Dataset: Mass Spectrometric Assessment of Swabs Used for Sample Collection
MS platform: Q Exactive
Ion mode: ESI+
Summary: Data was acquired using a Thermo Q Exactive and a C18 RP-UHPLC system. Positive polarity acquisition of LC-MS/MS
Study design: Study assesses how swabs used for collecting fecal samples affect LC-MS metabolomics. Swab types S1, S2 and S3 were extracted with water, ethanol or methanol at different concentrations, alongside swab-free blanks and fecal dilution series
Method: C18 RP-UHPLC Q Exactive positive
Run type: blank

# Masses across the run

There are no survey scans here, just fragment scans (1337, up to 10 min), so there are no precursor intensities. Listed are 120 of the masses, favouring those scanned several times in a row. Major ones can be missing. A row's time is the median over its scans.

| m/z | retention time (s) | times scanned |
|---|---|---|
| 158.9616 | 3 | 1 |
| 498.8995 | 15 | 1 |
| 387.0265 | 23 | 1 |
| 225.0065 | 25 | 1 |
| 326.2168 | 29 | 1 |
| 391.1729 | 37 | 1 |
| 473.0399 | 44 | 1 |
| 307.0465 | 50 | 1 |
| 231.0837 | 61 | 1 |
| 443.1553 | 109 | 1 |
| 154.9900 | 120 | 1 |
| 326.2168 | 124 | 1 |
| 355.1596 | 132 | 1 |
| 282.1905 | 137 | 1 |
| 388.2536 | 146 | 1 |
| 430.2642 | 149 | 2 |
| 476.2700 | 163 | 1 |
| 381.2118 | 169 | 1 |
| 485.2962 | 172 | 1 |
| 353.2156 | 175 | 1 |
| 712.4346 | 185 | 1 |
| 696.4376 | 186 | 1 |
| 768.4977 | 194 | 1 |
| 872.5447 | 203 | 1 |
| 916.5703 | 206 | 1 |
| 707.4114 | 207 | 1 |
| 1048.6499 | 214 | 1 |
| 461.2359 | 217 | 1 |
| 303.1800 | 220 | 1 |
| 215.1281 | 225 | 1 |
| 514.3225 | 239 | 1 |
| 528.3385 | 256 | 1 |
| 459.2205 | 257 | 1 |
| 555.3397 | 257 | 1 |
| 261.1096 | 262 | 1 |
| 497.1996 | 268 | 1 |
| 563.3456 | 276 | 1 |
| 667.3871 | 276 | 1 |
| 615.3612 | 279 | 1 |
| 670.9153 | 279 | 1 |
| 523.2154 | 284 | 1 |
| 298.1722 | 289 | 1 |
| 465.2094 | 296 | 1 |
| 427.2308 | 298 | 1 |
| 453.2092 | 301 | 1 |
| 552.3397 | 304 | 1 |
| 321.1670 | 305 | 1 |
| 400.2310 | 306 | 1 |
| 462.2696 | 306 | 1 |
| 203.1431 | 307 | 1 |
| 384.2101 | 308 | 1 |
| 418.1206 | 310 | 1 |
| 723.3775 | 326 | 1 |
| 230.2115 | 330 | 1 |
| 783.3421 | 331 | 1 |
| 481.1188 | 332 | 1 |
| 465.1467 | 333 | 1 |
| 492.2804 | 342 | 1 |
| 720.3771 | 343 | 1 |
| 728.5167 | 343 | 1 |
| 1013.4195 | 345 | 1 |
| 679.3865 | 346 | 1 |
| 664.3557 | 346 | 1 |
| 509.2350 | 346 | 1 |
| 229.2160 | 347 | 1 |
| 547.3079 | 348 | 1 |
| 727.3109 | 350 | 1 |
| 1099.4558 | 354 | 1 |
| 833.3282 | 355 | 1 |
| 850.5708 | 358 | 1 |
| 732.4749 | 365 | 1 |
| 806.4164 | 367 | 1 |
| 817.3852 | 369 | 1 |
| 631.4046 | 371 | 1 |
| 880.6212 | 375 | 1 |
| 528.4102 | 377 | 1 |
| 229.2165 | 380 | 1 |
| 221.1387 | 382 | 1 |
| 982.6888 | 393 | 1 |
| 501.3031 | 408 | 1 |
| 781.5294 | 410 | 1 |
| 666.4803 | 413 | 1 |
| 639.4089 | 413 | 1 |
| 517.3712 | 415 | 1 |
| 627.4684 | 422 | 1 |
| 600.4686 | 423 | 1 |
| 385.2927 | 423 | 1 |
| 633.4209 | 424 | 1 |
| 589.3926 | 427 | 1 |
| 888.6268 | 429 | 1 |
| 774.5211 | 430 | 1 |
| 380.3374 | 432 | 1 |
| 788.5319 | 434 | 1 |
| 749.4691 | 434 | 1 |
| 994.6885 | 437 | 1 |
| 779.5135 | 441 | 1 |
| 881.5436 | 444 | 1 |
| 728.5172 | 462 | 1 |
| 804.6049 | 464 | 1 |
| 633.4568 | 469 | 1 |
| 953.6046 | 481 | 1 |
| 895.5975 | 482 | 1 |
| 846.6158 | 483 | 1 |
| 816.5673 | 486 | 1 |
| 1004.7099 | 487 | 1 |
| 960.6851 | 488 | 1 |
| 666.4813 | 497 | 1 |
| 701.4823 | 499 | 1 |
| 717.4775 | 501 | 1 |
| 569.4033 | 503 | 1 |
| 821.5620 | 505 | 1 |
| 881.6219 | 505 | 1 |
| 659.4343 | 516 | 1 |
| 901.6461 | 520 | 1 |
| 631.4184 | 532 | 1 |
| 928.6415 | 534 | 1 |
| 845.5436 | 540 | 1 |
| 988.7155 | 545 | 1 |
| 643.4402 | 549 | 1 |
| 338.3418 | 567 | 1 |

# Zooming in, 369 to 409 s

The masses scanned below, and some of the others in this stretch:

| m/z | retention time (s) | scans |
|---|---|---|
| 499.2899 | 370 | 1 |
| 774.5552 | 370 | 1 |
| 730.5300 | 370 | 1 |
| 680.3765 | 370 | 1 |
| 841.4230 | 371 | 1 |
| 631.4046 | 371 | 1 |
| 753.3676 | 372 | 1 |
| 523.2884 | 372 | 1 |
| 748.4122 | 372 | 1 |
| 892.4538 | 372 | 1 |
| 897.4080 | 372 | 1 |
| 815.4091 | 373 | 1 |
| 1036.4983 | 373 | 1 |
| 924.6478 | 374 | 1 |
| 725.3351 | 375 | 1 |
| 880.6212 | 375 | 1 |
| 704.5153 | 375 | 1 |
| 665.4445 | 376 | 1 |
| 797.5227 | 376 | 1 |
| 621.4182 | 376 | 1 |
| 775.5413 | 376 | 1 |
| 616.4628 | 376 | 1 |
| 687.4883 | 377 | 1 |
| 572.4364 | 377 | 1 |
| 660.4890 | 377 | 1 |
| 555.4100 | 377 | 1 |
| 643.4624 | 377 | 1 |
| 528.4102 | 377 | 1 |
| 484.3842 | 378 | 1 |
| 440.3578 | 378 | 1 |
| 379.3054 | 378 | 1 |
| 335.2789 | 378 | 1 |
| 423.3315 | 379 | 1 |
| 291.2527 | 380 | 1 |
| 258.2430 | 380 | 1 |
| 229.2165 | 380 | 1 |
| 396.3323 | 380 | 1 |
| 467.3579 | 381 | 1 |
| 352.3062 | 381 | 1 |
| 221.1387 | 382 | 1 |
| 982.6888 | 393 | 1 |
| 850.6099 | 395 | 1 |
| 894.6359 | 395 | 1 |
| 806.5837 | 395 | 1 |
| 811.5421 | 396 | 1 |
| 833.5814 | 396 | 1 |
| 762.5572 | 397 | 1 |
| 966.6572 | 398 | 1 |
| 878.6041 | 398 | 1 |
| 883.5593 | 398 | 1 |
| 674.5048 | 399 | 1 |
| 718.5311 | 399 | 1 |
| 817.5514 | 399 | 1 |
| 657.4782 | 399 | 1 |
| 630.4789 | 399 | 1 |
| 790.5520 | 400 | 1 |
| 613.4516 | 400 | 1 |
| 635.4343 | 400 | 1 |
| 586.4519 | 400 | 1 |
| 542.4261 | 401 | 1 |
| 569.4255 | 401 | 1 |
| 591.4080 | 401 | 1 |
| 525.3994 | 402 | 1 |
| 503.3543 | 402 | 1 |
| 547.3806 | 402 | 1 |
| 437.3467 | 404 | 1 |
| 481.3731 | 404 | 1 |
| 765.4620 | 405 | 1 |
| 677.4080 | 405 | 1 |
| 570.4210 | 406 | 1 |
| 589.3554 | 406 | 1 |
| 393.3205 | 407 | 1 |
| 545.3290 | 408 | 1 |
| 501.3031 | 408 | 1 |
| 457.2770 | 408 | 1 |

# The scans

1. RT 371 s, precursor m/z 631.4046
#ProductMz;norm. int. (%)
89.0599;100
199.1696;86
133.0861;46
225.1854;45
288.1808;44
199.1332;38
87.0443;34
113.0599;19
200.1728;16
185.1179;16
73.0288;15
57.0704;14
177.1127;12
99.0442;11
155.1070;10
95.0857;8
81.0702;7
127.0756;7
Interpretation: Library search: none. Candidate ion formulas, none certain: C33H59O11+ 0.68. If right, neutral C33H58O11, [M+H]+. Assuming C33H59O11+: assigned ions: 225.1854 C14H25O2+, 199.1696 C12H23O2+, 199.1332 C11H19O3+, 185.1179 C10H17O3+, 155.1070 C9H15O2+, 127.0756 C7H11O2+, 113.0599 C6H9O2+, 99.0442 C5H7O2+, 95.0857 C7H11+, 89.0599 C4H9O2+, 87.0443 C4H7O2+, 81.0702 C6H9+, 73.0288 C3H5O2+, 57.0704 C4H9+.

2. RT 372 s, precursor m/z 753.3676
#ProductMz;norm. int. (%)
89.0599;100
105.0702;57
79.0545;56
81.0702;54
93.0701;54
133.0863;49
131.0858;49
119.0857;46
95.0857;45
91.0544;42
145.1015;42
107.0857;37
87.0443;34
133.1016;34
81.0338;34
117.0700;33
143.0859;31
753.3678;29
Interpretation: Ion C36H58NaO15+, likely [M+Na]+ of C36H58O15; structure open. This ion alone may not settle the call. Estimated probability 0.73.
Peaks:
  753.3678 = C36H58NaO15+ (precursor)
  145.1015 = C11H13+
  143.0859 = C11H11+
  131.0858 = C10H11+
  119.0857 = C9H11+
  117.0700 = C9H9+
  107.0857 = C8H11+
  105.0702 = C8H9+
  95.0857 = C7H11+
  93.0701 = C7H9+
  91.0544 = C7H7+
  89.0599 = C4H9O2+
  87.0443 = C4H7O2+
  81.0702 = C6H9+
  81.0338 = C5H5O+
  79.0545 = C6H7+

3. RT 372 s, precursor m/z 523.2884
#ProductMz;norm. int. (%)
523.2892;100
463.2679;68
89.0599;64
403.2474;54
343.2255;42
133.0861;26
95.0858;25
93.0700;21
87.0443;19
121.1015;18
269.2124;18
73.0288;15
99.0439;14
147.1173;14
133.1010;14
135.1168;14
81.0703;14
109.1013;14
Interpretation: Ion C26H44NaO9+, likely [M+Na]+ of C26H44O9; structure open. Estimated probability 0.86.
Peaks:
  523.2892 = C26H44NaO9+ (precursor)
  463.2679 = C24H40NaO7+
  343.2255 = C20H32NaO3+
  269.2124 = C16H29O3+
  147.1173 = C11H15+
  135.1168 = C10H15+
  121.1015 = C9H13+
  109.1013 = C8H13+
  99.0439 = C5H7O2+
  95.0858 = C7H11+
  93.0700 = C7H9+
  89.0599 = C4H9O2+
  87.0443 = C4H7O2+
  81.0703 = C6H9+
  73.0288 = C3H5O2+

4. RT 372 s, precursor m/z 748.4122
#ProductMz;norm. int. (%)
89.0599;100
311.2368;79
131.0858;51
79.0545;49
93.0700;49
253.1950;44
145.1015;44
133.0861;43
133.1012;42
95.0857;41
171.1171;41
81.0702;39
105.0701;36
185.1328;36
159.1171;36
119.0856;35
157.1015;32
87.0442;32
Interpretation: Comes out with scan 2, and together they fit one molecule, C36H58O15, as [M+Na]+ there and [M+NH4]+ here. So this ion is probably C36H62NO15+.
Peaks:
  311.2368 = C22H31O+
  253.1950 = C19H25+
  185.1328 = C14H17+
  171.1171 = C13H15+
  159.1171 = C12H15+
  157.1015 = C12H13+
  145.1015 = C11H13+
  131.0858 = C10H11+
  119.0856 = C9H11+
  105.0701 = C8H9+
  95.0857 = C7H11+
  93.0700 = C7H9+
  89.0599 = C4H9O2+
  87.0442 = C4H7O2+
  81.0702 = C6H9+
  79.0545 = C6H7+

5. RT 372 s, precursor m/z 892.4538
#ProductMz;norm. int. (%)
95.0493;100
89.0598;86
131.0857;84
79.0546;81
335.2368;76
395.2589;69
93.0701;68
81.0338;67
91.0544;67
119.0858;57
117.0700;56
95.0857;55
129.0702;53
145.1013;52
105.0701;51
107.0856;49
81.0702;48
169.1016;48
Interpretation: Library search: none. No confident formula. By mass alone: 169.1016 C13H13+, 145.1013 C11H13+, 131.0857 C10H11+, 129.0702 C10H9+, 119.0858 C9H11+, 117.0700 C9H9+, 107.0856 C8H11+, 105.0701 C8H9+, 95.0857 C7H11+, 95.0493 C6H7O+, 93.0701 C7H9+, 91.0544 C7H7+, 89.0598 C4H9O2+, 81.0702 C6H9+, 81.0338 C5H5O+, 79.0546 C6H7+. Commonly read as 91.0544 (benzyl or tropylium), 89.0598 (polyethylene glycol unit), though other structures fit.

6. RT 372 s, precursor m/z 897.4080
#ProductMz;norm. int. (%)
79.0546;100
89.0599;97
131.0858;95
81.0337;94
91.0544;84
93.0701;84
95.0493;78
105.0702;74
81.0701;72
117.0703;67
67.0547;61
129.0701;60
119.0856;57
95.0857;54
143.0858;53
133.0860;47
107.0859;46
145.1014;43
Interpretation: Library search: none. No confident formula. By mass alone: 145.1014 C11H13+, 143.0858 C11H11+, 131.0858 C10H11+, 129.0701 C10H9+, 119.0856 C9H11+, 117.0703 C9H9+, 107.0859 C8H11+, 105.0702 C8H9+, 95.0857 C7H11+, 95.0493 C6H7O+, 93.0701 C7H9+, 91.0544 C7H7+, 89.0599 C4H9O2+, 81.0701 C6H9+, 81.0337 C5H5O+, 79.0546 C6H7+, 67.0547 C5H7+. Commonly read as 91.0544 (benzyl or tropylium), 89.0599 (polyethylene glycol unit), though other structures fit.

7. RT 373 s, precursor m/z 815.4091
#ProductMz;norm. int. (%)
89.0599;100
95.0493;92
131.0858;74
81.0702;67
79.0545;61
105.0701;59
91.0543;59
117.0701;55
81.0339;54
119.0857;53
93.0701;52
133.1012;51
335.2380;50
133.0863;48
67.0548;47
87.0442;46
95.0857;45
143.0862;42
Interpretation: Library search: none. No confident formula. By mass alone: 143.0862 C11H11+, 131.0858 C10H11+, 119.0857 C9H11+, 117.0701 C9H9+, 105.0701 C8H9+, 95.0857 C7H11+, 95.0493 C6H7O+, 93.0701 C7H9+, 91.0543 C7H7+, 89.0599 C4H9O2+, 87.0442 C4H7O2+, 81.0702 C6H9+, 81.0339 C5H5O+, 79.0545 C6H7+, 67.0548 C5H7+. Commonly read as 91.0543 (benzyl or tropylium), 89.0599 (polyethylene glycol unit), though other structures fit.

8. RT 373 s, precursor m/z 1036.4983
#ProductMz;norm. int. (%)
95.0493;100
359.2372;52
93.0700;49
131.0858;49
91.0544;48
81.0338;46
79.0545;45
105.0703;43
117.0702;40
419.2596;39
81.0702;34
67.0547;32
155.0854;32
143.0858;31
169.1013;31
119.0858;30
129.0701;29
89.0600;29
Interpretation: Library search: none. No confident formula. By mass alone: 169.1013 C13H13+, 155.0854 C12H11+, 143.0858 C11H11+, 131.0858 C10H11+, 129.0701 C10H9+, 119.0858 C9H11+, 117.0702 C9H9+, 105.0703 C8H9+, 95.0493 C6H7O+, 93.0700 C7H9+, 91.0544 C7H7+, 89.0600 C4H9O2+, 81.0702 C6H9+, 81.0338 C5H5O+, 79.0545 C6H7+, 67.0547 C5H7+. Commonly read as 91.0544 (benzyl or tropylium), 89.0600 (polyethylene glycol unit), though other structures fit.

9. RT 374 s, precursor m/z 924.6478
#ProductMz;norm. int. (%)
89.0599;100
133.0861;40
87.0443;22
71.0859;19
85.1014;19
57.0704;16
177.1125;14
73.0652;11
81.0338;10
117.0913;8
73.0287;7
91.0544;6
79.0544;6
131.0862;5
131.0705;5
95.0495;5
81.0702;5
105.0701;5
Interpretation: [M+NH4]+ of C44H90O18; a weak lead is CCCCCCCCCCOCCOCCOCCOCCOCCOCCOCCOCCOCCOCCOCCOCCOCCOCCOCCOCCOCCO or something close to it. This scan alone may not settle the call. Estimated probability 0.51.
Possible structures for C44H90O18 [M+NH4]+ (probability):
  CCCCCCCCCCOCCOCCOCCOCCOCCOCCOCCOCCOCCOCCOCCOCCOCCOCCOCCOCCOCCO: 0.30
  none of these: 0.70
Peaks:
  131.0862 = C10H11+
  131.0705 = C6H11O3+
  117.0913 = C6H13O2+
  105.0701 = C8H9+
  95.0495 = C6H7O+
  91.0544 = C7H7+
  89.0599 = C4H9O2+
  87.0443 = C4H7O2+
  85.1014 = C6H13+
  81.0702 = C6H9+
  81.0338 = C5H5O+
  79.0544 = C6H7+
  73.0652 = C4H9O+
  73.0287 = C3H5O2+
  71.0859 = C5H11+
  57.0704 = C4H9+

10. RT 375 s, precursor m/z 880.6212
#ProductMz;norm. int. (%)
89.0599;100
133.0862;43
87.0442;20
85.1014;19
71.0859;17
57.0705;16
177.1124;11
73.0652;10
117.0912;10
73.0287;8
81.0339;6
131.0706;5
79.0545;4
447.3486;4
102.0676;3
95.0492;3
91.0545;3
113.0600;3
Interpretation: Ion C42H90NO17+, likely [M+NH4]+ of C42H86O17; structure open. Estimated probability 0.91. Likely class: Organooxygen compounds.
Peaks:
  447.3486 = C28H47O4+
  131.0706 = C6H11O3+
  117.0912 = C6H13O2+
  89.0599 = C4H9O2+
  87.0442 = C4H7O2+
  85.1014 = C6H13+
  81.0339 = C5H5O+
  79.0545 = C6H7+
  73.0652 = C4H9O+
  73.0287 = C3H5O2+
  71.0859 = C5H11+
  57.0705 = C4H9+

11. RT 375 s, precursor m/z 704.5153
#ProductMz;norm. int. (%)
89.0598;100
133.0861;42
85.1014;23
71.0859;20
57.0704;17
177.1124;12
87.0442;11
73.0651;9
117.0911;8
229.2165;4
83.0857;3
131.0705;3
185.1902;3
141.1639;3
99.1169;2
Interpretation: [M+NH4]+ of C34H70O13; a weak lead is CCCCCCCCCCOCCOCCOCCOCCOCCOCCOCCOCCOCCOCCOCCOCCO or something close to it. Estimated probability 0.58. Likely class: Organooxygen compounds.
Peaks:
  117.0911 = C6H13O2+
  89.0598 = C4H9O2+
  87.0442 = C4H7O2+
  85.1014 = C6H13+
  73.0651 = C4H9O+
  71.0859 = C5H11+
  57.0704 = C4H9+

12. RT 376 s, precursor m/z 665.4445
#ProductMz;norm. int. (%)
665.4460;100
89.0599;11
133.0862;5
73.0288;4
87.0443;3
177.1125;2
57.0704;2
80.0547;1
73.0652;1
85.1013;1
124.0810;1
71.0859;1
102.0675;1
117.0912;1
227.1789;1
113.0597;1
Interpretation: Ion C32H66NaO12+, likely [M+Na]+ of C32H66O12; structure open. This ion alone may not settle the call. Estimated probability 0.91.
Peaks:
  665.4460 = C32H66NaO12+ (precursor)
  227.1789 = C17H23+
  117.0912 = C6H13O2+
  113.0597 = C6H9O2+
  89.0599 = C4H9O2+
  87.0443 = C4H7O2+
  85.1013 = C6H13+
  73.0652 = C4H9O+
  73.0288 = C3H5O2+
  71.0859 = C5H11+
  57.0704 = C4H9+

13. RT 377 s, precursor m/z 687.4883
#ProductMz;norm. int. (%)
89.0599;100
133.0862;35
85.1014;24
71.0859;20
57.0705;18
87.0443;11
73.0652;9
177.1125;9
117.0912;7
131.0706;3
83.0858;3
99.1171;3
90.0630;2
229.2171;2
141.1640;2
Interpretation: Elutes with scan 11, and together they fit one molecule, C34H70O13, as [M+NH4]+ there and [M+H]+ here. The ion is then C34H71O13+.
Peaks:
  117.0912 = C6H13O2+
  89.0599 = C4H9O2+
  87.0443 = C4H7O2+
  85.1014 = C6H13+
  73.0652 = C4H9O+
  71.0859 = C5H11+
  57.0705 = C4H9+

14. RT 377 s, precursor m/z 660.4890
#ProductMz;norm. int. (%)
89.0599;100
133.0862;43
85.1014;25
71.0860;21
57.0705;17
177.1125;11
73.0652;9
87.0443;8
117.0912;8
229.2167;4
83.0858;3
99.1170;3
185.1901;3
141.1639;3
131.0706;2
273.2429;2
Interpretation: Comes out with scan 12, and the two masses fit one molecule, C32H66O12, as [M+Na]+ there and [M+NH4]+ here. [M+NH4]+ of C32H66O12; a weak lead is CCCCCCCCCCOCCOCCOCCOCCOCCOCCOCCOCCOCCOCCOCCO or something close to it. Estimated probability 0.61. Likely class: Organooxygen compounds.
Peaks:
  229.2167 = C14H29O2+
  117.0912 = C6H13O2+
  89.0599 = C4H9O2+
  87.0443 = C4H7O2+
  85.1014 = C6H13+
  73.0652 = C4H9O+
  71.0860 = C5H11+
  57.0705 = C4H9+

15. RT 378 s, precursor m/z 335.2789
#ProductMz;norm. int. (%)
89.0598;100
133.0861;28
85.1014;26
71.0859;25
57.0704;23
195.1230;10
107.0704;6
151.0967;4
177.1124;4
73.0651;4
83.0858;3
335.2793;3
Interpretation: Ion formula C18H39O5+; adduct and structure open. Estimated probability 1.00. Likely class: Organooxygen compounds.
Peaks:
  335.2793 = C18H39O5+ (precursor)
  195.1230 = C8H19O5+
  151.0967 = C6H15O4+
  107.0704 = C4H11O3+
  85.1014 = C6H13+
  71.0859 = C5H11+
  57.0704 = C4H9+

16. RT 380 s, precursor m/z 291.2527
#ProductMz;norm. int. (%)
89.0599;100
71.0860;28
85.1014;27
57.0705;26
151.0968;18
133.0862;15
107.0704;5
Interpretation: Ion C16H35O4+, likely [M+H]+ of C16H34O4; structure open. Estimated probability 0.99. Likely class: Organooxygen compounds.
Possible structures for C16H34O4 [M+H]+ (probability):
  2-[2-(2-decoxyethoxy)ethoxy]ethanol, CCCCCCCCCCOCCOCCOCCO: 0.54
  2-[2-(2-decan-2-yloxyethoxy)ethoxy]ethanol, CCCCCCCCC(C)OCCOCCOCCO: 0.04
  none of these: 0.42
Peaks:
  151.0968 = C6H15O4+
  107.0704 = C4H11O3+
  85.1014 = C6H13+
  71.0860 = C5H11+
  57.0705 = C4H9+

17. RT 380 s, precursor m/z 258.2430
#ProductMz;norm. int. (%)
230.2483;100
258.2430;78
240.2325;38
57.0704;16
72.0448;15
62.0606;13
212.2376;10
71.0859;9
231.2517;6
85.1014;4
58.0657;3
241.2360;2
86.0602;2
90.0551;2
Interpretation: Ion C15H32NO2+, likely [M+H]+ of C15H31NO2; structure open. Estimated probability 0.93. Likely class: Carboxylic acids and derivatives.
Possible structures for C15H31NO2 [M+H]+ (probability):
  CCCCCCCCCCCCN(C=O)CCO (in silico): 0.20
  none of these: 0.80
Peaks:
  258.2430 = C15H32NO2+ (precursor)
  240.2325 = C15H30NO+
  230.2483 = C14H32NO+
  212.2376 = C14H30N+
  85.1014 = C6H13+
  72.0448 = C3H6NO+
  71.0859 = C5H11+
  62.0606 = C2H8NO+
  57.0704 = C4H9+

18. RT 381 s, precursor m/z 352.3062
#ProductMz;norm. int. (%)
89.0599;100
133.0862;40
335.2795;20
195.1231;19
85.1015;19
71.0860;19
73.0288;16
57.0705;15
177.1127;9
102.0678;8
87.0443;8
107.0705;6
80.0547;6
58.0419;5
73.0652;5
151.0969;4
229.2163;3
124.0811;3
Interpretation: Ion C18H42NO5+, likely [M+NH4]+ of C18H38O5; structure open. Estimated probability 0.95. Likely class: Organooxygen compounds.
Possible structures for C18H38O5 [M+NH4]+ (probability):
  2-[2-[2-(2-decoxyethoxy)ethoxy]ethoxy]ethanol, CCCCCCCCCCOCCOCCOCCOCCO: 0.37
  2-[2-[2-[2-(8-methylnonoxy)ethoxy]ethoxy]ethoxy]ethanol, CC(C)CCCCCCCOCCOCCOCCOCCO: 0.05
  none of these: 0.58
Peaks:
  335.2795 = C18H39O5+
  195.1231 = C8H19O5+
  107.0705 = C4H11O3+
  87.0443 = C4H7O2+
  85.1015 = C6H13+
  73.0652 = C4H9O+
  73.0288 = C3H5O2+
  71.0860 = C5H11+
  57.0705 = C4H9+

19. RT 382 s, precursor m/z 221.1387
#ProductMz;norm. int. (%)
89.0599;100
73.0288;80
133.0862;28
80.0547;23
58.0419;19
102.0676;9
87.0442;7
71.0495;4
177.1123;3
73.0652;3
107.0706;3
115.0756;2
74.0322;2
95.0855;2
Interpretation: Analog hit: 2-[2-(2-Propoxyethoxy)ethoxy]ethanol | CCCOCCOCCOCCO | [M+H]+ | delta +27.9949 | +CO. (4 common, 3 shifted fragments) Ion C10H21O5+, neutral C10H20O5. The scaffold is a hypothesis.
Peaks:
  115.0756 = C6H11O2+
  89.0599 = C4H9O2+
  87.0442 = C4H7O2+
  73.0652 = C4H9O+
  73.0288 = C3H5O2+
  71.0495 = C4H7O+

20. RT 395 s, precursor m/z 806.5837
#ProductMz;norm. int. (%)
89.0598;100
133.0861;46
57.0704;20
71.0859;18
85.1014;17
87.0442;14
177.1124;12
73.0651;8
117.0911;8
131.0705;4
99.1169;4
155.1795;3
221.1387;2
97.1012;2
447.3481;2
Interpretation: [M+NH4]+ of C39H80O15; a weak lead is CCCCCCCCCCCOCCOCCOCCOCCOCCOCCOCCOCCOCCOCCOCCOCCOCCOCCO or something close to it. Estimated probability 0.52. Likely class: Organooxygen compounds.
Possible structures for C39H80O15 [M+NH4]+ (probability):
  CCCCCCCCCCCOCCOCCOCCOCCOCCOCCOCCOCCOCCOCCOCCOCCOCCOCCO: 0.38
  none of these: 0.62
Peaks:
  117.0911 = C6H13O2+
  89.0598 = C4H9O2+
  87.0442 = C4H7O2+
  85.1014 = C6H13+
  73.0651 = C4H9O+
  71.0859 = C5H11+
  57.0704 = C4H9+

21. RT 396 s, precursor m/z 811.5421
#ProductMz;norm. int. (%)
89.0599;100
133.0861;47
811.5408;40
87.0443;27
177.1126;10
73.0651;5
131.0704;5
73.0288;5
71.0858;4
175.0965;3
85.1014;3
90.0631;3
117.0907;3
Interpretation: Elutes with scan 20, and together they fit one molecule, C39H80O15, as [M+NH4]+ there and [M+Na]+ here. That would make the ion C39H80NaO15+.
Peaks:
  811.5408 = C39H80NaO15+ (precursor)
  131.0704 = C6H11O3+
  89.0599 = C4H9O2+
  87.0443 = C4H7O2+
  73.0651 = C4H9O+
  73.0288 = C3H5O2+

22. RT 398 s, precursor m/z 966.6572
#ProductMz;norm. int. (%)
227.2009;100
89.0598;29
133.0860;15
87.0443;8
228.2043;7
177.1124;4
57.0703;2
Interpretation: Ion C46H96NO19+, likely [M+NH4]+ of C46H92O19; structure open. Estimated probability 0.93.
Possible structures for C46H92O19 [M+NH4]+ (probability):
  CCCCCCCCCCCC(=O)OCCOCCOCCOCCOCCOCCOCCOCCOCCOCCOCCOCCOCCOCCOCCOCCOCCO (in silico): 0.19
  none of these: 0.81
Peaks:
  227.2009 = C14H27O2+
  89.0598 = C4H9O2+
  87.0443 = C4H7O2+

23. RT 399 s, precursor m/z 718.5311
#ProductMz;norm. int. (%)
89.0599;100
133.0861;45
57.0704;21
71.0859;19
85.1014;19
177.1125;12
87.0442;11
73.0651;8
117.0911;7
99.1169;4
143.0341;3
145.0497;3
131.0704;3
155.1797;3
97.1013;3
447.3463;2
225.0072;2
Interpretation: Ion C35H76NO13+, likely [M+NH4]+ of C35H72O13; structure open. Estimated probability 0.99. Likely class: Organooxygen compounds.
Possible structures for C35H72O13 [M+NH4]+ (probability):
  CCCCCCCCCCCOCCOCCOCCOCCOCCOCCOCCOCCOCCOCCOCCOCCO: 0.48
  none of these: 0.52
Peaks:
  117.0911 = C6H13O2+
  89.0599 = C4H9O2+
  87.0442 = C4H7O2+
  85.1014 = C6H13+
  73.0651 = C4H9O+
  71.0859 = C5H11+
  57.0704 = C4H9+

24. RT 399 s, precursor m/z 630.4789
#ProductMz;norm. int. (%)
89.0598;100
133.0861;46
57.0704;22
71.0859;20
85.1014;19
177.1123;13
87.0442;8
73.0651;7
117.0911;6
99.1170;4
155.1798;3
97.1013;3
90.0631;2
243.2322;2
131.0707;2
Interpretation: [M+NH4]+ of C31H64O11; a weak lead is CCCCCCCCCCCOCCOCCOCCOCCOCCOCCOCCOCCOCCOCCO or something close to it. Estimated probability 0.61. Likely class: Organooxygen compounds.
Peaks:
  117.0911 = C6H13O2+
  89.0598 = C4H9O2+
  87.0442 = C4H7O2+
  85.1014 = C6H13+
  73.0651 = C4H9O+
  71.0859 = C5H11+
  57.0704 = C4H9+

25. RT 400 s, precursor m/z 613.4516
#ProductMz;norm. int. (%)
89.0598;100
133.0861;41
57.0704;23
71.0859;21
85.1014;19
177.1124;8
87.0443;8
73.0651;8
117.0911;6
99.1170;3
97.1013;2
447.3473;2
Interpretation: Appears at about the same time as scan 24, and together they fit one molecule, C31H64O11, as [M+NH4]+ there and [M+H]+ here. That would make the ion C31H65O11+.
Peaks:
  117.0911 = C6H13O2+
  89.0598 = C4H9O2+
  87.0443 = C4H7O2+
  85.1014 = C6H13+
  73.0651 = C4H9O+
  71.0859 = C5H11+
  57.0704 = C4H9+

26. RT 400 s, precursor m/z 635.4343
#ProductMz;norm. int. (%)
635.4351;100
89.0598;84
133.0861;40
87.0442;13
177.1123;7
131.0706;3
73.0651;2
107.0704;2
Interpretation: Comes out with scan 24, and together they fit one molecule, C31H64O11, as [M+NH4]+ there and [M+Na]+ here. That would make the ion C31H64NaO11+.
Peaks:
  635.4351 = C31H64NaO11+ (precursor)
  89.0598 = C4H9O2+
  87.0442 = C4H7O2+

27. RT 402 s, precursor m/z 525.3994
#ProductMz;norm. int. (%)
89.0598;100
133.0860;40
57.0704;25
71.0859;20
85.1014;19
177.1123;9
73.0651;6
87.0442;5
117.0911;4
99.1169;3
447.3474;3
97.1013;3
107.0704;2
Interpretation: Ion formula C27H57O9+; adduct and structure open. Estimated probability 0.99. Likely class: Organooxygen compounds.
Peaks:
  89.0598 = C4H9O2+
  87.0442 = C4H7O2+
  85.1014 = C6H13+
  73.0651 = C4H9O+
  71.0859 = C5H11+
  57.0704 = C4H9+

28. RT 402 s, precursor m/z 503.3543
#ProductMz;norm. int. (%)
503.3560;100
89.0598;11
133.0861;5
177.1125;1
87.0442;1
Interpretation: Ion C25H52NaO8+, likely [M+Na]+ of C25H52O8; structure open. Estimated probability 0.91. Likely class: Organooxygen compounds. This ion alone may not settle the call.
Peaks:
  503.3560 = C25H52NaO8+ (precursor)
  89.0598 = C4H9O2+
  87.0442 = C4H7O2+

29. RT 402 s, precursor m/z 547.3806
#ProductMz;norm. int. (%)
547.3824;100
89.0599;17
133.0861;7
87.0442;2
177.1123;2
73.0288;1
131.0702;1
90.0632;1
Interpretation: [M+Na]+ of C27H56O9; a weak lead is CCCCCCCCCCCOCCOCCOCCOCCOCCOCCOCCOCCO or something close to it. This ion alone may not settle the call. Estimated probability 0.53.
Peaks:
  547.3824 = C27H56NaO9+ (precursor)
  131.0702 = C6H11O3+
  89.0599 = C4H9O2+
  87.0442 = C4H7O2+
  73.0288 = C3H5O2+

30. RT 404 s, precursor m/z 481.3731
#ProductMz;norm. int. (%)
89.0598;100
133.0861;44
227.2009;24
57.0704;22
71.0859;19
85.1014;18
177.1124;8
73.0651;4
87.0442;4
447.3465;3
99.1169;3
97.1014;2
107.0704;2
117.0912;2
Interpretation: Appears at about the same time as scan 28, and the two masses fit one molecule, C25H52O8, as [M+Na]+ there and [M+H]+ here. So this ion is probably C25H53O8+.
Peaks:
  227.2009 = C14H27O2+
  89.0598 = C4H9O2+
  85.1014 = C6H13+
  71.0859 = C5H11+
  57.0704 = C4H9+

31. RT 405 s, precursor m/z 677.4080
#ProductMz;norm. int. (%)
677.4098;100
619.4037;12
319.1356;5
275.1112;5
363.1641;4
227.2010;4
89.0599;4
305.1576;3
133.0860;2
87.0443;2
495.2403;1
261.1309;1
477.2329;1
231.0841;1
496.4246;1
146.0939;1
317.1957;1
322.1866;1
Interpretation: [M+Na]+ of C32H62O13; probably CCCCCCCCCCCC(=O)OCCOCCOCCOCCOCCOCCOCCOCCOCCOCC(=O)O or a near isomer. Estimated probability 0.72.
Peaks:
  677.4098 = C32H62NaO13+ (precursor)
  495.2403 = C20H40NaO12+
  477.2329 = C20H38NaO11+
  319.1356 = C12H24NaO8+
  317.1957 = C16H29O6+
  305.1576 = C12H26NaO7+
  275.1112 = C10H20NaO7+
  261.1309 = C10H22NaO6+
  231.0841 = C8H16NaO6+
  227.2010 = C14H27O2+
  89.0599 = C4H9O2+
  87.0443 = C4H7O2+

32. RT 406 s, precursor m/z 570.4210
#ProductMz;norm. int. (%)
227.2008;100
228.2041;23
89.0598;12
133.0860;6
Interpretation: [M+NH4]+ of C28H56O10; probably CCCCCCCCCCCC(=O)OCCOCCOCCOCCOCCOCCOCCOCCO or a near isomer. Estimated probability 0.76. Likely class: Fatty Acyls.
Peaks:
  227.2008 = C14H27O2+
  89.0598 = C4H9O2+

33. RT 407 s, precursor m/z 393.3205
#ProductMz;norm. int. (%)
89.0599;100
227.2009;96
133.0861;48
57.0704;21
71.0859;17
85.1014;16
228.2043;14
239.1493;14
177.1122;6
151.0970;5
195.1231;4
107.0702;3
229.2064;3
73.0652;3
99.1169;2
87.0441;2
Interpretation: Ion C21H45O6+, likely [M+H]+ of C21H44O6; structure open. Estimated probability 0.98. Likely class: Organooxygen compounds.
Possible structures for C21H44O6 [M+H]+ (probability):
  2-[2-[2-[2-(2-undecoxyethoxy)ethoxy]ethoxy]ethoxy]ethanol, CCCCCCCCCCCOCCOCCOCCOCCOCCO: 0.48
  CCCCCCCC(C)CCOCCOCCOCCOCCOCCO: 0.07
  CCCCCCCCC(C)COCCOCCOCCOCCOCCO: 0.05
  CCC(C)CCCCCCCOCCOCCOCCOCCOCCO: 0.03
  none of these: 0.37
Peaks:
  239.1493 = C10H23O6+
  195.1231 = C8H19O5+
  151.0970 = C6H15O4+
  85.1014 = C6H13+
  71.0859 = C5H11+
  57.0704 = C4H9+

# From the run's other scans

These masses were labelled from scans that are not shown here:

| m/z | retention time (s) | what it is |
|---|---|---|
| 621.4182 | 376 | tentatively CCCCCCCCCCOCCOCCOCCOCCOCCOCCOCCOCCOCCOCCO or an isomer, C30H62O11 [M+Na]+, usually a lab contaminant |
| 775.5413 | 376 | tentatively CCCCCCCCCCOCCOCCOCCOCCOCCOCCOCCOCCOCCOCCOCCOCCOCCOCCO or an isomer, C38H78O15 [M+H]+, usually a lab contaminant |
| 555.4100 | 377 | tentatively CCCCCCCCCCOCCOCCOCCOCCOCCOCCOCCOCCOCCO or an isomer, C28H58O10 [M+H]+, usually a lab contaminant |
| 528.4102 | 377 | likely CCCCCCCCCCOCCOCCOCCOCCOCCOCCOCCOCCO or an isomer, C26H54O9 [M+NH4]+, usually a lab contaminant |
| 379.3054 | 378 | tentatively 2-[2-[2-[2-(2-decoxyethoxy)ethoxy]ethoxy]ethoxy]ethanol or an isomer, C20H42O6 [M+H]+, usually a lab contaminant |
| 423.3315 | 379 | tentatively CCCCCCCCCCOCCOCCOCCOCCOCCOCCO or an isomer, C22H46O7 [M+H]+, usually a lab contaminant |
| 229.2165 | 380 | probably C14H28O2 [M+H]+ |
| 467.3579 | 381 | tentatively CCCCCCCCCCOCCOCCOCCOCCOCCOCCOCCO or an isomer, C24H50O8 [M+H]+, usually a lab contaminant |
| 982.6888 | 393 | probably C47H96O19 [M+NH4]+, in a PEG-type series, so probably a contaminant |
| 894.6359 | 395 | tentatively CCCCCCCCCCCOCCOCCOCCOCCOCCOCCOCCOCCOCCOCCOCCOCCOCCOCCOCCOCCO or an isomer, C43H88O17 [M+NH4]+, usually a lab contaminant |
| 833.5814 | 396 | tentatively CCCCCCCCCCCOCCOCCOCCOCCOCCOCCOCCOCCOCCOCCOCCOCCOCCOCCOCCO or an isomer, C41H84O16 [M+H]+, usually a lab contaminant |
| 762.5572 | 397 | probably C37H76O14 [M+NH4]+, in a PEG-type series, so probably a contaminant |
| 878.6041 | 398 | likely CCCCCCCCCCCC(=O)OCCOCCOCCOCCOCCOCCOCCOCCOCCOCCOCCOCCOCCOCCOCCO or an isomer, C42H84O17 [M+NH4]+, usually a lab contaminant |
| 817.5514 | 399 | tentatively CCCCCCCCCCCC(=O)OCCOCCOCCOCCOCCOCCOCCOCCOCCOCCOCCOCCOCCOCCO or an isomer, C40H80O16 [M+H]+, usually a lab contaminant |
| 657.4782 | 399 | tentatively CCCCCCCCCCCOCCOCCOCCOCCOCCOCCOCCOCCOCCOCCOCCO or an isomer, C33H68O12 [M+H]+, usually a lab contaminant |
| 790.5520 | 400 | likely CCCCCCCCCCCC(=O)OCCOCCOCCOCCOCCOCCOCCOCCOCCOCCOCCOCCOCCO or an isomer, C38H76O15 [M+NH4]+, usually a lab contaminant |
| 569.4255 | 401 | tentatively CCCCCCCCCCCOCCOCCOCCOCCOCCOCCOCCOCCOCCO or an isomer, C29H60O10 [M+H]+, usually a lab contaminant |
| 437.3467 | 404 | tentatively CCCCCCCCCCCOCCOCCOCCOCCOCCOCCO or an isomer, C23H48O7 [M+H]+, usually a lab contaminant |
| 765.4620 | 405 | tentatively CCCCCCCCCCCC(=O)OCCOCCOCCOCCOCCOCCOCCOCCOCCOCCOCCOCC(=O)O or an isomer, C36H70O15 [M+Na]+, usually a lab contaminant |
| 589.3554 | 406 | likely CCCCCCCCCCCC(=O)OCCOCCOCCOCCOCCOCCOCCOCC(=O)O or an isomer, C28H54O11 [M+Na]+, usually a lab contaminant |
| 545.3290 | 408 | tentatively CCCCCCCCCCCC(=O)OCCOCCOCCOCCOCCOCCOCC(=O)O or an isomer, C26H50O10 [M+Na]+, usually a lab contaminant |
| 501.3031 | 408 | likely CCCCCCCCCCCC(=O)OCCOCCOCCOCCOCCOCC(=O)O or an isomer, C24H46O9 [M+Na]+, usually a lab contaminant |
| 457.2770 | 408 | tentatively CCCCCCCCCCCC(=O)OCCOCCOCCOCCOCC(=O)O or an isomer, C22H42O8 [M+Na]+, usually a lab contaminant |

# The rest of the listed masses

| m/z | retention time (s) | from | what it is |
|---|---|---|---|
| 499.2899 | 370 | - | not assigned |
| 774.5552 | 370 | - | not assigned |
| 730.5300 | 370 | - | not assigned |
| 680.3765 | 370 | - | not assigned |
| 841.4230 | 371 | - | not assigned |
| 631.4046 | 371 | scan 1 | not assigned |
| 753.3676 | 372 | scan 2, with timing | probably [M+Na]+ of the molecule that gives 748.4122 (C36H58O15) |
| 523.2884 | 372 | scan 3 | probably C26H44O9 [M+Na]+ |
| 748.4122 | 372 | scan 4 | probably C36H58O15 [M+NH4]+ |
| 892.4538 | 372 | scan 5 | not assigned |
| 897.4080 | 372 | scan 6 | not assigned |
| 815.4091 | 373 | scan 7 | not assigned |
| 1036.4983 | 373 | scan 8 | not assigned |
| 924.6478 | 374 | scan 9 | tentatively CCCCCCCCCCOCCOCCOCCOCCOCCOCCOCCOCCOCCOCCOCCOCCOCCOCCOCCOCCOCCO or an isomer, C44H90O18 [M+NH4]+, usually a lab contaminant |
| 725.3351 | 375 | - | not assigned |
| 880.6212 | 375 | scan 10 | probably C42H86O17 [M+NH4]+ |
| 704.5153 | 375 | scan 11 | tentatively CCCCCCCCCCOCCOCCOCCOCCOCCOCCOCCOCCOCCOCCOCCOCCO or an isomer, C34H70O13 [M+NH4]+, usually a lab contaminant |
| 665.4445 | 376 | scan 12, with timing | probably [M+Na]+ of the molecule that gives 660.4890 (tentatively CCCCCCCCCCOCCOCCOCCOCCOCCOCCOCCOCCOCCOCCOCCO or an isomer), usually a lab contaminant |
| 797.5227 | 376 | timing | probably [M+Na]+ of the molecule that gives 775.5413 (C38H78O15), usually a lab contaminant |
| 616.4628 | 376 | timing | probably [M+NH4]+ of the molecule that gives 621.4182 (tentatively CCCCCCCCCCOCCOCCOCCOCCOCCOCCOCCOCCOCCOCCO or an isomer), usually a lab contaminant |
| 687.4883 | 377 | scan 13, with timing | probably [M+H]+ of the molecule that gives 704.5153 (C34H70O13), usually a lab contaminant |
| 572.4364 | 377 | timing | probably [M+NH4]+ of the molecule that gives 555.4100 (tentatively CCCCCCCCCCOCCOCCOCCOCCOCCOCCOCCOCCOCCO or an isomer), usually a lab contaminant |
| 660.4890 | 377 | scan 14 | tentatively CCCCCCCCCCOCCOCCOCCOCCOCCOCCOCCOCCOCCOCCOCCO or an isomer, C32H66O12 [M+NH4]+, usually a lab contaminant |
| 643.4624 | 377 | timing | probably [M+H]+ of the molecule that gives 660.4890 (tentatively CCCCCCCCCCOCCOCCOCCOCCOCCOCCOCCOCCOCCOCCOCCO or an isomer), usually a lab contaminant |
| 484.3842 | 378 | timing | probably [M+NH4]+ of the molecule that gives 467.3579 (tentatively CCCCCCCCCCOCCOCCOCCOCCOCCOCCOCCO or an isomer), usually a lab contaminant |
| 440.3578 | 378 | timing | probably [M+NH4]+ of the molecule that gives 423.3315 (tentatively CCCCCCCCCCOCCOCCOCCOCCOCCOCCO or an isomer), usually a lab contaminant |
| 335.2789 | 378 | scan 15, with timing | probably [M+H]+ of the molecule that gives 352.3062 (C18H38O5), in a PEG-type series, so probably a contaminant |
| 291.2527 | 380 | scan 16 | probably C16H34O4 [M+H]+, in a PEG-type series, so probably a contaminant |
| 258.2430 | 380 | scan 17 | probably C15H31NO2 [M+H]+ |
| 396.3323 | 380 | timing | probably [M+NH4]+ of the molecule that gives 379.3054 (C20H42O6), usually a lab contaminant |
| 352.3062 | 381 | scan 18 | probably C18H38O5 [M+NH4]+, in a PEG-type series, so probably a contaminant |
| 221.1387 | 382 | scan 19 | probably C10H20O5 [M+H]+ |
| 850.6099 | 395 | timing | probably [M+NH4]+ of the molecule that gives 833.5814 (C41H84O16), usually a lab contaminant |
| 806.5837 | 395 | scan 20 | tentatively CCCCCCCCCCCOCCOCCOCCOCCOCCOCCOCCOCCOCCOCCOCCOCCOCCOCCO or an isomer, C39H80O15 [M+NH4]+, usually a lab contaminant |
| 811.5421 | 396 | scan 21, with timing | probably [M+Na]+ of the molecule that gives 806.5837 (C39H80O15), usually a lab contaminant |
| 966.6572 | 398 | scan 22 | probably C46H92O19 [M+NH4]+ |
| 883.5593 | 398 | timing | probably [M+Na]+ of the molecule that gives 878.6041 (C42H84O17), usually a lab contaminant |
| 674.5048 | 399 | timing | probably [M+NH4]+ of the molecule that gives 657.4782 (C33H68O12), usually a lab contaminant |
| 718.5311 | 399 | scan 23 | probably C35H72O13 [M+NH4]+, in a PEG-type series, so probably a contaminant |
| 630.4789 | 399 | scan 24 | tentatively CCCCCCCCCCCOCCOCCOCCOCCOCCOCCOCCOCCOCCOCCO or an isomer, C31H64O11 [M+NH4]+, usually a lab contaminant |
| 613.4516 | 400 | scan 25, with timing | probably [M+H]+ of the molecule that gives 630.4789 (tentatively CCCCCCCCCCCOCCOCCOCCOCCOCCOCCOCCOCCOCCOCCO or an isomer), usually a lab contaminant |
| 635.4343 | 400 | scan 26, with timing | probably [M+Na]+ of the molecule that gives 630.4789 (tentatively CCCCCCCCCCCOCCOCCOCCOCCOCCOCCOCCOCCOCCOCCO or an isomer), usually a lab contaminant |
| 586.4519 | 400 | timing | probably [M+NH4]+ of the molecule that gives 569.4255 (tentatively CCCCCCCCCCCOCCOCCOCCOCCOCCOCCOCCOCCOCCO or an isomer), usually a lab contaminant |
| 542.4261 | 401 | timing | probably [M+NH4]+ of the molecule that gives 547.3806 (tentatively CCCCCCCCCCCOCCOCCOCCOCCOCCOCCOCCOCCO or an isomer), usually a lab contaminant |
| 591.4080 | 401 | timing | probably [M+Na]+ of the molecule that gives 569.4255 (tentatively CCCCCCCCCCCOCCOCCOCCOCCOCCOCCOCCOCCOCCO or an isomer), usually a lab contaminant |
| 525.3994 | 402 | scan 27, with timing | probably [M+H]+ of the molecule that gives 547.3806 (tentatively CCCCCCCCCCCOCCOCCOCCOCCOCCOCCOCCOCCO or an isomer), usually a lab contaminant |
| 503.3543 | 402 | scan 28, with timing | probably [M+Na]+ of the molecule that gives 481.3731 (C25H52O8), in a PEG-type series, so probably a contaminant |
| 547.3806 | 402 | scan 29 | tentatively CCCCCCCCCCCOCCOCCOCCOCCOCCOCCOCCOCCO or an isomer, C27H56O9 [M+Na]+, usually a lab contaminant |
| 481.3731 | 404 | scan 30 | probably C25H52O8 [M+H]+, in a PEG-type series, so probably a contaminant |
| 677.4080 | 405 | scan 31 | likely CCCCCCCCCCCC(=O)OCCOCCOCCOCCOCCOCCOCCOCCOCCOCC(=O)O or an isomer, C32H62O13 [M+Na]+, usually a lab contaminant |
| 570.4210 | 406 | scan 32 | likely CCCCCCCCCCCC(=O)OCCOCCOCCOCCOCCOCCOCCOCCO or an isomer, C28H56O10 [M+NH4]+, usually a lab contaminant |
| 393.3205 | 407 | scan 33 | probably C21H44O6 [M+H]+, in a PEG-type series, so probably a contaminant |

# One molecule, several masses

- At 372 s, 2 masses probably come from one molecule, C36H58O15: 748.4122 [M+NH4]+ and 753.3676 [M+Na]+.
- At 375 s, 2 masses probably come from one molecule, tentatively CCCCCCCCCCOCCOCCOCCOCCOCCOCCOCCOCCOCCOCCOCCOCCO or an isomer (C34H70O13), usually a lab contaminant: 704.5153 [M+NH4]+ and 687.4883 [M+H]+.
- At 376 s, 2 masses probably come from one molecule, tentatively CCCCCCCCCCOCCOCCOCCOCCOCCOCCOCCOCCOCCOCCO or an isomer (C30H62O11), usually a lab contaminant: 621.4182 [M+Na]+ and 616.4628 [M+NH4]+.
- At 376 s, 2 masses probably come from one molecule, tentatively CCCCCCCCCCOCCOCCOCCOCCOCCOCCOCCOCCOCCOCCOCCOCCOCCOCCO or an isomer (C38H78O15), usually a lab contaminant: 775.5413 [M+H]+ and 797.5227 [M+Na]+.
- At 377 s, 3 masses probably come from one molecule, tentatively CCCCCCCCCCOCCOCCOCCOCCOCCOCCOCCOCCOCCOCCOCCO or an isomer (C32H66O12), usually a lab contaminant: 660.4890 [M+NH4]+, 643.4624 [M+H]+ and 665.4445 [M+Na]+.
- At 377 s, 2 masses probably come from one molecule, tentatively CCCCCCCCCCOCCOCCOCCOCCOCCOCCOCCOCCOCCO or an isomer (C28H58O10), usually a lab contaminant: 555.4100 [M+H]+ and 572.4364 [M+NH4]+.
- At 378 s, 2 masses probably come from one molecule, tentatively 2-[2-[2-[2-(2-decoxyethoxy)ethoxy]ethoxy]ethoxy]ethanol or an isomer (C20H42O6), usually a lab contaminant: 379.3054 [M+H]+ and 396.3323 [M+NH4]+.
- At 379 s, 2 masses probably come from one molecule, tentatively CCCCCCCCCCOCCOCCOCCOCCOCCOCCO or an isomer (C22H46O7), usually a lab contaminant: 423.3315 [M+H]+ and 440.3578 [M+NH4]+.
- At 381 s, 2 masses probably come from one molecule, tentatively CCCCCCCCCCOCCOCCOCCOCCOCCOCCOCCO or an isomer (C24H50O8), usually a lab contaminant: 467.3579 [M+H]+ and 484.3842 [M+NH4]+.
- At 381 s, 2 masses probably come from one molecule, C18H38O5, in a PEG-type series, so probably a contaminant: 352.3062 [M+NH4]+ and 335.2789 [M+H]+.
- At 395 s, 2 masses probably come from one molecule, tentatively CCCCCCCCCCCOCCOCCOCCOCCOCCOCCOCCOCCOCCOCCOCCOCCOCCOCCO or an isomer (C39H80O15), usually a lab contaminant: 806.5837 [M+NH4]+ and 811.5421 [M+Na]+.
- At 396 s, 2 masses probably come from one molecule, tentatively CCCCCCCCCCCOCCOCCOCCOCCOCCOCCOCCOCCOCCOCCOCCOCCOCCOCCOCCO or an isomer (C41H84O16), usually a lab contaminant: 833.5814 [M+H]+ and 850.6099 [M+NH4]+.
- At 398 s, 2 masses probably come from one molecule, likely CCCCCCCCCCCC(=O)OCCOCCOCCOCCOCCOCCOCCOCCOCCOCCOCCOCCOCCOCCOCCO or an isomer (C42H84O17), usually a lab contaminant: 878.6041 [M+NH4]+ and 883.5593 [M+Na]+.
- At 399 s, 2 masses probably come from one molecule, tentatively CCCCCCCCCCCOCCOCCOCCOCCOCCOCCOCCOCCOCCOCCOCCO or an isomer (C33H68O12), usually a lab contaminant: 657.4782 [M+H]+ and 674.5048 [M+NH4]+.
- At 399 s, 3 masses probably come from one molecule, tentatively CCCCCCCCCCCOCCOCCOCCOCCOCCOCCOCCOCCOCCOCCO or an isomer (C31H64O11), usually a lab contaminant: 630.4789 [M+NH4]+, 613.4516 [M+H]+ and 635.4343 [M+Na]+.
- At 401 s, 3 masses probably come from one molecule, tentatively CCCCCCCCCCCOCCOCCOCCOCCOCCOCCOCCOCCOCCO or an isomer (C29H60O10), usually a lab contaminant: 569.4255 [M+H]+, 591.4080 [M+Na]+ and 586.4519 [M+NH4]+.
- At 402 s, 3 masses probably come from one molecule, tentatively CCCCCCCCCCCOCCOCCOCCOCCOCCOCCOCCOCCO or an isomer (C27H56O9), usually a lab contaminant: 547.3806 [M+Na]+, 525.3994 [M+H]+ and 542.4261 [M+NH4]+.
- At 404 s, 2 masses probably come from one molecule, C25H52O8, in a PEG-type series, so probably a contaminant: 481.3731 [M+H]+ and 503.3543 [M+Na]+.